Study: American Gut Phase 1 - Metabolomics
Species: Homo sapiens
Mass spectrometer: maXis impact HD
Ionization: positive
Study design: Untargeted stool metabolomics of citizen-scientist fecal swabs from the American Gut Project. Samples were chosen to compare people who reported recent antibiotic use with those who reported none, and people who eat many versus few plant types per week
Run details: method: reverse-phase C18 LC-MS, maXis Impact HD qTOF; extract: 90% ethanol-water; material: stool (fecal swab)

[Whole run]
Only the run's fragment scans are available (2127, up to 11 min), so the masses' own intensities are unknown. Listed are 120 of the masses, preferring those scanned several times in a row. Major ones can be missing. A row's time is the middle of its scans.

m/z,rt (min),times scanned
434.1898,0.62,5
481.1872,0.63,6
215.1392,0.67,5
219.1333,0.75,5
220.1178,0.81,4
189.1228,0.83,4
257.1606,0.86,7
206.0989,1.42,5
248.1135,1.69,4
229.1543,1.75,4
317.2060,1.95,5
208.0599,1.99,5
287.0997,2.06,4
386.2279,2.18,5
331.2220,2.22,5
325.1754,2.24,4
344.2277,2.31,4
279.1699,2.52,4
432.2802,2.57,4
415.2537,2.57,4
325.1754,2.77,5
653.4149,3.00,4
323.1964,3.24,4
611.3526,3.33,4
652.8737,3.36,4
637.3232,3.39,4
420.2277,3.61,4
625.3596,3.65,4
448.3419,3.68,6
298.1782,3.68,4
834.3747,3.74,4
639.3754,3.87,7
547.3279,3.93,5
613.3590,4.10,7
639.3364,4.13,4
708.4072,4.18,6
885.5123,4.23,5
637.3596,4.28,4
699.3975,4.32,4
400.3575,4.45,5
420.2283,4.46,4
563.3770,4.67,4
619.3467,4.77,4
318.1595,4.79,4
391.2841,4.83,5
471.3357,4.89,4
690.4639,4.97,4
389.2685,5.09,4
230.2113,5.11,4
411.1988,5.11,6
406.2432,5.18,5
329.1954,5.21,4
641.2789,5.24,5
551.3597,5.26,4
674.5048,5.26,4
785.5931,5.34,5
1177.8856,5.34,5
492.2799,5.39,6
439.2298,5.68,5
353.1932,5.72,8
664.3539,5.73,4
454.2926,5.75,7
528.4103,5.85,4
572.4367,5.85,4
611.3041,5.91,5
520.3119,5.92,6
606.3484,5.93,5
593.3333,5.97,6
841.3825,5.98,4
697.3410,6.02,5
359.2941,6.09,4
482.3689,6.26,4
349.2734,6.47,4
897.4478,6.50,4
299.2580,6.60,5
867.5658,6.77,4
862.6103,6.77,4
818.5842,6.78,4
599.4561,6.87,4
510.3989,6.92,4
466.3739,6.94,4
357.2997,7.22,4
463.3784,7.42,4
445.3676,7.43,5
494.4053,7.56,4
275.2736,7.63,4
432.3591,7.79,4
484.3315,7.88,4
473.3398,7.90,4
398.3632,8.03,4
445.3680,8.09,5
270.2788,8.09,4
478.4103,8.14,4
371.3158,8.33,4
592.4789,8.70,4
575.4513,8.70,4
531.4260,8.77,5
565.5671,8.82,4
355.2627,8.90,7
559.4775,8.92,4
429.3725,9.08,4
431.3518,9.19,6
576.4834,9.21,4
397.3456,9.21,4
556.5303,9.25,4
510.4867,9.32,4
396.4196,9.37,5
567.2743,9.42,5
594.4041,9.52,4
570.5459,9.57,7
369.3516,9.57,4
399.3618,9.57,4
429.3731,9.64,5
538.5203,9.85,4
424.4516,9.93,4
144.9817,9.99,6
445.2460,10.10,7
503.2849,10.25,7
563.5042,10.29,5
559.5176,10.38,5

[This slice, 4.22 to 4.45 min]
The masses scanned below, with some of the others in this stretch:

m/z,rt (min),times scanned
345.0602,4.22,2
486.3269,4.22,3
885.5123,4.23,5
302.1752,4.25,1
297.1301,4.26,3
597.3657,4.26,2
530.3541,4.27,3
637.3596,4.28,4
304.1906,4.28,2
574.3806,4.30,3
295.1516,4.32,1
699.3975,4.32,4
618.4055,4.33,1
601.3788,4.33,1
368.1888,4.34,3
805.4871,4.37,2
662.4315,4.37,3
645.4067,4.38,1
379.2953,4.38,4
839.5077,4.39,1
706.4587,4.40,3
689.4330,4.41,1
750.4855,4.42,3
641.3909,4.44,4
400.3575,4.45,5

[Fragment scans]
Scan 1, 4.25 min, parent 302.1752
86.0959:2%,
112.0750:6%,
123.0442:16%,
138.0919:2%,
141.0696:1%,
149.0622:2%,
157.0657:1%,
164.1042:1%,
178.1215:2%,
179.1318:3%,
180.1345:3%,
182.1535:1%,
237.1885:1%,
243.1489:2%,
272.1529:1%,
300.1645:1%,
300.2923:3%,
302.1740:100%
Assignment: Best ion formula, uncertain: C18H24NO3+. This scan alone may not settle the call.
Annotated peaks:
  m/z 302.1740 C18H24NO3+ (precursor)
  m/z 182.1535 C11H20NO+ (loss of C7H4O2)
  m/z 178.1215 C11H16NO+ (loss of C7H8O2)
  m/z 141.0696 C11H9+ (loss of C7H15NO3)
  m/z 138.0919 C8H12NO+ (loss of C10H12O2)
  m/z 123.0442 C7H7O2+ (loss of C11H17NO)
  m/z 112.0750 C6H10NO+ (loss of C12H14O2)
  m/z 86.0959 C5H12N+

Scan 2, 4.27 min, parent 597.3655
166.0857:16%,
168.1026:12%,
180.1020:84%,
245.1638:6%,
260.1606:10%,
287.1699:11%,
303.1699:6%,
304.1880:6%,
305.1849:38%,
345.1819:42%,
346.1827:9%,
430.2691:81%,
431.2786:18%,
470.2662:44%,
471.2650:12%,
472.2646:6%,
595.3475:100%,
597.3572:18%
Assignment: Composition C33H49N4O6+; not identified further. Likely class: Tetrapyrroles and derivatives.
Annotated peaks:
  m/z 597.3572 C33H49N4O6+ (precursor)
  m/z 471.2650 C30H35N2O3+
  m/z 430.2691 C24H36N3O4+ (loss of C9H13NO2)
  m/z 305.1849 C17H25N2O3+
  m/z 303.1699 C17H23N2O3+
  m/z 287.1699 C12H23N4O4+
  m/z 260.1606 C11H22N3O4+
  m/z 245.1638 C15H21N2O+
  m/z 180.1020 C10H14NO2+
  m/z 166.0857 C9H12NO2+

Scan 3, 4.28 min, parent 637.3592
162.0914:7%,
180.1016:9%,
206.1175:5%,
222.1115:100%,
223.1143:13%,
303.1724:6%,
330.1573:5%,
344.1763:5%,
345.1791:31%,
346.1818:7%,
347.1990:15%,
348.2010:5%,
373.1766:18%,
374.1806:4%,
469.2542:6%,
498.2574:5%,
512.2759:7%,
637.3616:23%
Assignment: Ion C35H49N4O7+, likely [M+H]+ of C35H48N4O7; structure open.
Annotated peaks:
  m/z 637.3616 C35H49N4O7+ (precursor)
  m/z 498.2574 C27H36N3O6+ (loss of C8H13NO)
  m/z 347.1990 C24H27O2+
  m/z 345.1791 C19H25N2O4+
  m/z 330.1573 C21H20N3O+
  m/z 303.1724 C22H23O+
  m/z 222.1115 C12H16NO3+
  m/z 206.1175 C12H16NO2+
  m/z 180.1016 C10H14NO2+
  m/z 162.0914 C10H12NO+

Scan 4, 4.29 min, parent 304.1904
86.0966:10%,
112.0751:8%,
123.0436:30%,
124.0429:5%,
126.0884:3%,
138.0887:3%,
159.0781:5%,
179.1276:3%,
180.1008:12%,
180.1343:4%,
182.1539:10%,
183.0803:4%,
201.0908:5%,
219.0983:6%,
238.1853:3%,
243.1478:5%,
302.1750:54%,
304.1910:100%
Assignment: Composition C18H26NO3+; not identified further.
Annotated peaks:
  m/z 304.1910 C18H26NO3+ (precursor)
  m/z 201.0908 C13H13O2+ (loss of C5H13NO)
  m/z 182.1539 C11H20NO+ (loss of C7H6O2)
  m/z 180.1008 C10H14NO2+ (loss of C8H12O)
  m/z 123.0436 C7H7O2+ (loss of C11H19NO)
  m/z 112.0751 C6H10NO+ (loss of C12H16O2)
  m/z 86.0966 C5H12N+

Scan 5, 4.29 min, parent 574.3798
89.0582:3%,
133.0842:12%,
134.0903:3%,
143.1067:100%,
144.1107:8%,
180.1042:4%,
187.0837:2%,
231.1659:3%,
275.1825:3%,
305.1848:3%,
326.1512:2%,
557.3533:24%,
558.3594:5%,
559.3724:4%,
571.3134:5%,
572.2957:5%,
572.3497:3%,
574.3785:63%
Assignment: Composition C26H56NO12+; not identified further. This scan alone may not settle the call.
Annotated peaks:
  m/z 574.3785 C26H56NO12+ (precursor)
  m/z 557.3533 C26H53O12+ (loss of NH3)
  m/z 143.1067 C8H15O2+

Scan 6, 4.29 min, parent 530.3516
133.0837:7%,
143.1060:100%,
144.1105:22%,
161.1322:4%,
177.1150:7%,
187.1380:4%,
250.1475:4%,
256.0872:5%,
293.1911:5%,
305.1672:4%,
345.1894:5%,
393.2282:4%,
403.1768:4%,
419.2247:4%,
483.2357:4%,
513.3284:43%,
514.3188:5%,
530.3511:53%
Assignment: Tentatively CCCCCC(=O)OCCOCCOCCOCCOCCOCCOCCOCCOCCO (C24H48O11, [M+NH4]+). Likely class: Fatty Acyls. This scan alone may not settle the call.
Annotated peaks:
  m/z 530.3511 C24H52NO11+ (precursor)
  m/z 514.3188 C23H48NO11+ (loss of CH4)
  m/z 161.1322 C12H17+
  m/z 143.1060 C8H15O2+
Possible structures for C24H48O11 [M+NH4]+ (probability):
  CCCCCC(=O)OCCOCCOCCOCCOCCOCCOCCOCCOCCO (67%)
  something else (33%)

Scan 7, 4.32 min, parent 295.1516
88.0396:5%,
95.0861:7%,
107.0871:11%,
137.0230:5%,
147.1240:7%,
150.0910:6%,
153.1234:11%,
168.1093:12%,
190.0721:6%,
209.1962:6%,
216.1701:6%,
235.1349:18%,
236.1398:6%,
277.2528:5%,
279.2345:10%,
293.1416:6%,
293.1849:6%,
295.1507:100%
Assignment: Best ion formula, uncertain: C14H24NaO5+. This scan alone may not settle the call.

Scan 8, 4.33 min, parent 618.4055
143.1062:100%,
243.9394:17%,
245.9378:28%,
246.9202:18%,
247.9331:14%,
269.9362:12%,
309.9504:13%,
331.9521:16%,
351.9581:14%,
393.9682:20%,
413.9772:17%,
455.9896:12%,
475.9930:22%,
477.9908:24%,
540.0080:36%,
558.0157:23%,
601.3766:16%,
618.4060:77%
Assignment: Ion C28H60NO13+, likely [M+NH4]+ of C28H56O13; structure open. Some main peaks are unassigned, so the spectrum may be mixed.

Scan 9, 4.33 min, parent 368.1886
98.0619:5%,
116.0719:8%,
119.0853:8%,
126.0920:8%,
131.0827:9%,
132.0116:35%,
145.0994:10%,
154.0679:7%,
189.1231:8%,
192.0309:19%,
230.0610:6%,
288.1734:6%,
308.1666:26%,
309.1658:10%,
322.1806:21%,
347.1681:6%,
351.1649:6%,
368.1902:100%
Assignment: Composition C19H30NO4S+; not identified further. This scan alone may not settle the call.

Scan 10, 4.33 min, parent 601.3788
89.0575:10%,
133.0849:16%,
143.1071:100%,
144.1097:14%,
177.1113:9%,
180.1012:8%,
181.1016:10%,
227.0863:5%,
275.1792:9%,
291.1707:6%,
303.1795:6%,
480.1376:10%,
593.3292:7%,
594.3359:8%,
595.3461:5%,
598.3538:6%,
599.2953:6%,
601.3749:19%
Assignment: Appears at about the same time as scan 8, and together they fit one molecule, C28H56O13, as [M+NH4]+ there and [M+H]+ here. That would make the ion C28H57O13+.
Annotated peaks:
  m/z 601.3749 C28H57O13+ (precursor)
  m/z 303.1795 C15H27O6+
  m/z 275.1792 C21H23+
  m/z 181.1016 C14H13+
  m/z 177.1113 C8H17O4+
  m/z 143.1071 C8H15O2+
  m/z 133.0849 C6H13O3+
Possible structures for C28H56O13 [M+H]+ (probability):
  CCC(C)(C)C(=O)OCCOCCOCCOCCOCCOCCOCCOCCOCCOCCOCCO (15%)
  CCCCCC(=O)OCCOCCOCCOCCOCCOCCOCCOCCOCCOCCOCCO (4%)
  something else (81%)

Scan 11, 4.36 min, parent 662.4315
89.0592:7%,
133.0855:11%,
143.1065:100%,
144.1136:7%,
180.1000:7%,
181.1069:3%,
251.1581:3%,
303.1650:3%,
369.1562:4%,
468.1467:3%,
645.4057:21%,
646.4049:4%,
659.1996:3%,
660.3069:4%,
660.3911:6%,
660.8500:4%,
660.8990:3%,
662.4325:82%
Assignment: Tentatively CCCCCC(=O)OCCOCCOCCOCCOCCOCCOCCOCCOCCOCCOCCOCCO (C30H60O14, [M+NH4]+). Likely class: Fatty Acyls.
Annotated peaks:
  m/z 662.4325 C30H64NO14+ (precursor)
  m/z 645.4057 C30H61O14+ (loss of NH3)
  m/z 143.1065 C8H15O2+
  m/z 133.0855 C6H13O3+
  m/z 89.0592 C4H9O2+
Possible structures for C30H60O14 [M+NH4]+ (probability):
  CCCCCC(=O)OCCOCCOCCOCCOCCOCCOCCOCCOCCOCCOCCOCCO (66%)
  something else (34%)

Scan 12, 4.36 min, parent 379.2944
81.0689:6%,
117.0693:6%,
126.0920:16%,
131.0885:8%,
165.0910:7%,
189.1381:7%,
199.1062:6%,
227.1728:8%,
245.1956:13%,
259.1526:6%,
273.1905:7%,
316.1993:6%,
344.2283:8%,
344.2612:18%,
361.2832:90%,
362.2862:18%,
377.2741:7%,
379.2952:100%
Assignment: Best ion formula, uncertain: C22H39N2O3+.
Annotated peaks:
  m/z 379.2952 C22H39N2O3+ (precursor)
  m/z 361.2832 C22H37N2O2+ (loss of H2O)
  m/z 199.1062 C9H15N2O3+ (loss of C13H24)
  m/z 189.1381 C12H17N2+ (loss of C10H22O3)
  m/z 165.0910 C10H13O2+
  m/z 117.0693 C9H9+
  m/z 81.0689 C6H9+

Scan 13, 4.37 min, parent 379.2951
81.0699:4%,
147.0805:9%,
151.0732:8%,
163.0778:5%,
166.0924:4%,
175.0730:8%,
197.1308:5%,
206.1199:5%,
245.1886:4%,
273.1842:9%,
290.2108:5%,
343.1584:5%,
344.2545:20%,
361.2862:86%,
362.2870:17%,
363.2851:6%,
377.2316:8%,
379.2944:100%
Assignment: Best ion formula, uncertain: C22H39N2O3+. This scan alone may not settle the call.

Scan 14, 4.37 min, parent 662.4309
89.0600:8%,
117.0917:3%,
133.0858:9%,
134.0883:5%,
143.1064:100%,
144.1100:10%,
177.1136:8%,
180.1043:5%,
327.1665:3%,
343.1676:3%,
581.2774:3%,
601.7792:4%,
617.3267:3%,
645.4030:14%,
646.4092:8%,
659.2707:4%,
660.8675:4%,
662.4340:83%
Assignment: Tentatively CCCCCC(=O)OCCOCCOCCOCCOCCOCCOCCOCCOCCOCCOCCOCCO (C30H60O14, [M+NH4]+). Likely class: Fatty Acyls.
Annotated peaks:
  m/z 662.4340 C30H64NO14+ (precursor)
  m/z 645.4030 C30H61O14+ (loss of NH3)
  m/z 143.1064 C8H15O2+
  m/z 133.0858 C6H13O3+
  m/z 89.0600 C4H9O2+
Possible structures for C30H60O14 [M+NH4]+ (probability):
  CCCCCC(=O)OCCOCCOCCOCCOCCOCCOCCOCCOCCOCCOCCOCCO (66%)
  something else (34%)

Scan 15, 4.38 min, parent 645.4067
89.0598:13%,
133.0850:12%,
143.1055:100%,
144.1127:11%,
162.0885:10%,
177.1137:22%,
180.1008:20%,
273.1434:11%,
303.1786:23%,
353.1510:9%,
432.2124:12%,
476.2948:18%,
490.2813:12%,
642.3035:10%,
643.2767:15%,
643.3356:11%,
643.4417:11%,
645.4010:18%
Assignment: Appears at about the same time as scan 11, and the two masses fit one molecule, C30H60O14, as [M+NH4]+ there and [M+H]+ here. The ion is then C30H61O14+.
Annotated peaks:
  m/z 645.4010 C30H61O14+ (precursor)
  m/z 303.1786 C15H27O6+
  m/z 143.1055 C8H15O2+
  m/z 133.0850 C6H13O3+
  m/z 89.0598 C4H9O2+

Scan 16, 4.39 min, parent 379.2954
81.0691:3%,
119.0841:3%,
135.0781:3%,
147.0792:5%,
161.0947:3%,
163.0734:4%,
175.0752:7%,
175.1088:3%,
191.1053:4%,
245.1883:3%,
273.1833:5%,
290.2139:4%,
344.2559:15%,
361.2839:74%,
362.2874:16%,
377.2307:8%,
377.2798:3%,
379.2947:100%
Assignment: Ion C22H39N2O3+, likely [M+H]+ of C22H38N2O3; structure open.
Annotated peaks:
  m/z 379.2947 C22H39N2O3+ (precursor)
  m/z 361.2839 C22H37N2O2+ (loss of H2O)
  m/z 344.2559 C22H34NO2+ (loss of H2O + NH3)
  m/z 245.1883 C17H25O+ (loss of C5H14N2O2)
  m/z 191.1053 C12H15O2+ (loss of C10H24N2O)
  m/z 175.0752 C11H11O2+
  m/z 147.0792 C10H11O+
  m/z 81.0691 C6H9+

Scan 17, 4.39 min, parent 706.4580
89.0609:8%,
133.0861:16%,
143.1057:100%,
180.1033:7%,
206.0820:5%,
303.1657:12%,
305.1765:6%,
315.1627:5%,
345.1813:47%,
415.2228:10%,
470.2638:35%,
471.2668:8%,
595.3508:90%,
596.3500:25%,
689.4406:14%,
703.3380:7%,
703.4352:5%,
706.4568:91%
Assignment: Best ion formula, uncertain: C32H68NO15+. This scan alone may not settle the call.

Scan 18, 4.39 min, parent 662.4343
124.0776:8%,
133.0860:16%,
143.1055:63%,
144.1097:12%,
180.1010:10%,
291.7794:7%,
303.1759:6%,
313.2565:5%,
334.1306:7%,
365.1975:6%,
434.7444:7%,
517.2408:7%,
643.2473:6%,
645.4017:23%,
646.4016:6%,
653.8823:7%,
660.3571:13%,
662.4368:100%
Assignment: Fragments with one fitting formula: 133.0860 C6H13O3+. Possible markers: 133.0860 (polyethylene glycol unit).

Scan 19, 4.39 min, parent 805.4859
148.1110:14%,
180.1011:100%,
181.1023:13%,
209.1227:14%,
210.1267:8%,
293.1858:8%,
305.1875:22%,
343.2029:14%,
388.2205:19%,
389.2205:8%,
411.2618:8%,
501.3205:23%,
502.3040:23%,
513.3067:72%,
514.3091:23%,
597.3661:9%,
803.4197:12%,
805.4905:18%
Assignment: Best ion formula, uncertain: C48H69O10+. This scan alone may not settle the call.

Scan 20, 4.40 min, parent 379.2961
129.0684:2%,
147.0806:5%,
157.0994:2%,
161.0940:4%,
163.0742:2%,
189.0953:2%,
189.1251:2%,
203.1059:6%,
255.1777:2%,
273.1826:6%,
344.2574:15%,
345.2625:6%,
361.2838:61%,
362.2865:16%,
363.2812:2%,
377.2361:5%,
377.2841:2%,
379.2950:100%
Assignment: Best ion formula, uncertain: C22H39N2O3+. This scan alone may not settle the call.
Annotated peaks:
  m/z 379.2950 C22H39N2O3+ (precursor)
  m/z 361.2838 C22H37N2O2+ (loss of H2O)
  m/z 344.2574 C22H34NO2+ (loss of H2O + NH3)
  m/z 203.1059 C13H15O2+
  m/z 147.0806 C10H11O+

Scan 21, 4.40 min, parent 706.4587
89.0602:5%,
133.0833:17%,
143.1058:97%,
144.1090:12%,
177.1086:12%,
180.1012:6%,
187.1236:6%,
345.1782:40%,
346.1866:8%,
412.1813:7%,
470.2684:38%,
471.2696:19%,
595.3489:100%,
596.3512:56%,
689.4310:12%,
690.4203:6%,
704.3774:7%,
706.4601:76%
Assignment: Best ion formula, uncertain: C32H68NO15+. This scan alone may not settle the call.

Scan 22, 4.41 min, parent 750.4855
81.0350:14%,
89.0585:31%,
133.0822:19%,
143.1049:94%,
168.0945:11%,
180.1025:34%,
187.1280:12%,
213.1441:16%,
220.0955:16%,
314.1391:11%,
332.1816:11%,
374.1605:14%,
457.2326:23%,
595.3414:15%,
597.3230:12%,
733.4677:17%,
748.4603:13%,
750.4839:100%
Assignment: Best ion formula, uncertain: C34H72NO16+. This scan alone may not settle the call.

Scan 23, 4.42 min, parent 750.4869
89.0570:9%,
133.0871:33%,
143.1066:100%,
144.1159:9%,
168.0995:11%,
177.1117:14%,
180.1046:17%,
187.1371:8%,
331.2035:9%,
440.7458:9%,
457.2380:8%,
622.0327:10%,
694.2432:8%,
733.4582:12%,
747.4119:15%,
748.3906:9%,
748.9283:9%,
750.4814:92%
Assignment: Ion C34H72NO16+, likely [M+NH4]+ of C34H68O16; structure open. This scan alone may not settle the call.
Annotated peaks:
  m/z 750.4814 C34H72NO16+ (precursor)
  m/z 733.4582 C34H69O16+ (loss of NH3)
  m/z 331.2035 C24H27O+
  m/z 177.1117 C8H17O4+
  m/z 143.1066 C8H15O2+
Possible structures for C34H68O16 [M+NH4]+ (probability):
  CCCCCC(=O)OCCOCCOCCOCCOCCOCCOCCOCCOCCOCCOCCOCCOCCOCCO (in silico) (14%)
  something else (86%)

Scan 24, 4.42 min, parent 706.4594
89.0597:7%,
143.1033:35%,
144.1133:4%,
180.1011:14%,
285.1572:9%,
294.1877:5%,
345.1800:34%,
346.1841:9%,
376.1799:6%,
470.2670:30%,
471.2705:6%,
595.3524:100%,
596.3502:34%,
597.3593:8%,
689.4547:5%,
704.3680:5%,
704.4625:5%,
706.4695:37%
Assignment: Best ion formula, uncertain: C32H68NO15+. This scan alone may not settle the call.

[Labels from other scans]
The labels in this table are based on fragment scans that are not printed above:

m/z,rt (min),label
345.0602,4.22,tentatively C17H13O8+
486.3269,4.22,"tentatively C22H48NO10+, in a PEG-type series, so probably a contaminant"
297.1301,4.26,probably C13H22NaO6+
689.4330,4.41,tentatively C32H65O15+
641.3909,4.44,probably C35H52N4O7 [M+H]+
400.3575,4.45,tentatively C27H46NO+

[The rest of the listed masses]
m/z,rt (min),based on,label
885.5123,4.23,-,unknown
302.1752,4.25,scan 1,tentatively C18H24NO3+
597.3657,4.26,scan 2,C33H49N4O6+
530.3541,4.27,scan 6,"tentatively CCCCCC(=O)OCCOCCOCCOCCOCCOCCOCCOCCOCCO, C24H48O11 [M+NH4]+, usually a lab contaminant"
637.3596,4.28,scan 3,probably C35H48N4O7 [M+H]+
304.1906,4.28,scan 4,C18H26NO3+
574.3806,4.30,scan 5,"probably C26H56NO12+, in a PEG-type series, so probably a contaminant"
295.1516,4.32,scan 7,tentatively C14H24NaO5+
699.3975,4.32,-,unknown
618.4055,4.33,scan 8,"probably C28H56O13 [M+NH4]+ (the spectrum may be mixed), in a PEG-type series, so probably a contaminant"
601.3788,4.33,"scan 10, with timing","probably [M+H]+ of the molecule that gives 618.4055 (C28H56O13), in a PEG-type series, so probably a contaminant"
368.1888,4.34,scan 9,probably C19H30NO4S+
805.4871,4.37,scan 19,tentatively C48H69O10+
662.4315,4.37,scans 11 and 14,"tentatively CCCCCC(=O)OCCOCCOCCOCCOCCOCCOCCOCCOCCOCCOCCOCCO, C30H60O14 [M+NH4]+, usually a lab contaminant"
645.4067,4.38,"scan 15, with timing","probably [M+H]+ of the molecule that gives 662.4315 (C30H60O14), usually a lab contaminant"
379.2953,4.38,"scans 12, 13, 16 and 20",probably C22H38N2O3 [M+H]+
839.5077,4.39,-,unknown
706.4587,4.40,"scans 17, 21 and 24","tentatively C32H68NO15+, in a PEG-type series, so probably a contaminant"
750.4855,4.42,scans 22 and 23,"probably C34H68O16 [M+NH4]+, in a PEG-type series, so probably a contaminant"

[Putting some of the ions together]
- At 4.33 min, 2 masses probably come from one molecule, C28H56O13, in a PEG-type series, so probably a contaminant: 618.4055 [M+NH4]+ and 601.3788 [M+H]+.
- At 4.37 min, 2 masses probably come from one molecule, tentatively CCCCCC(=O)OCCOCCOCCOCCOCCOCCOCCOCCOCCOCCOCCOCCO (C30H60O14), usually a lab contaminant: 662.4315 [M+NH4]+ and 645.4067 [M+H]+.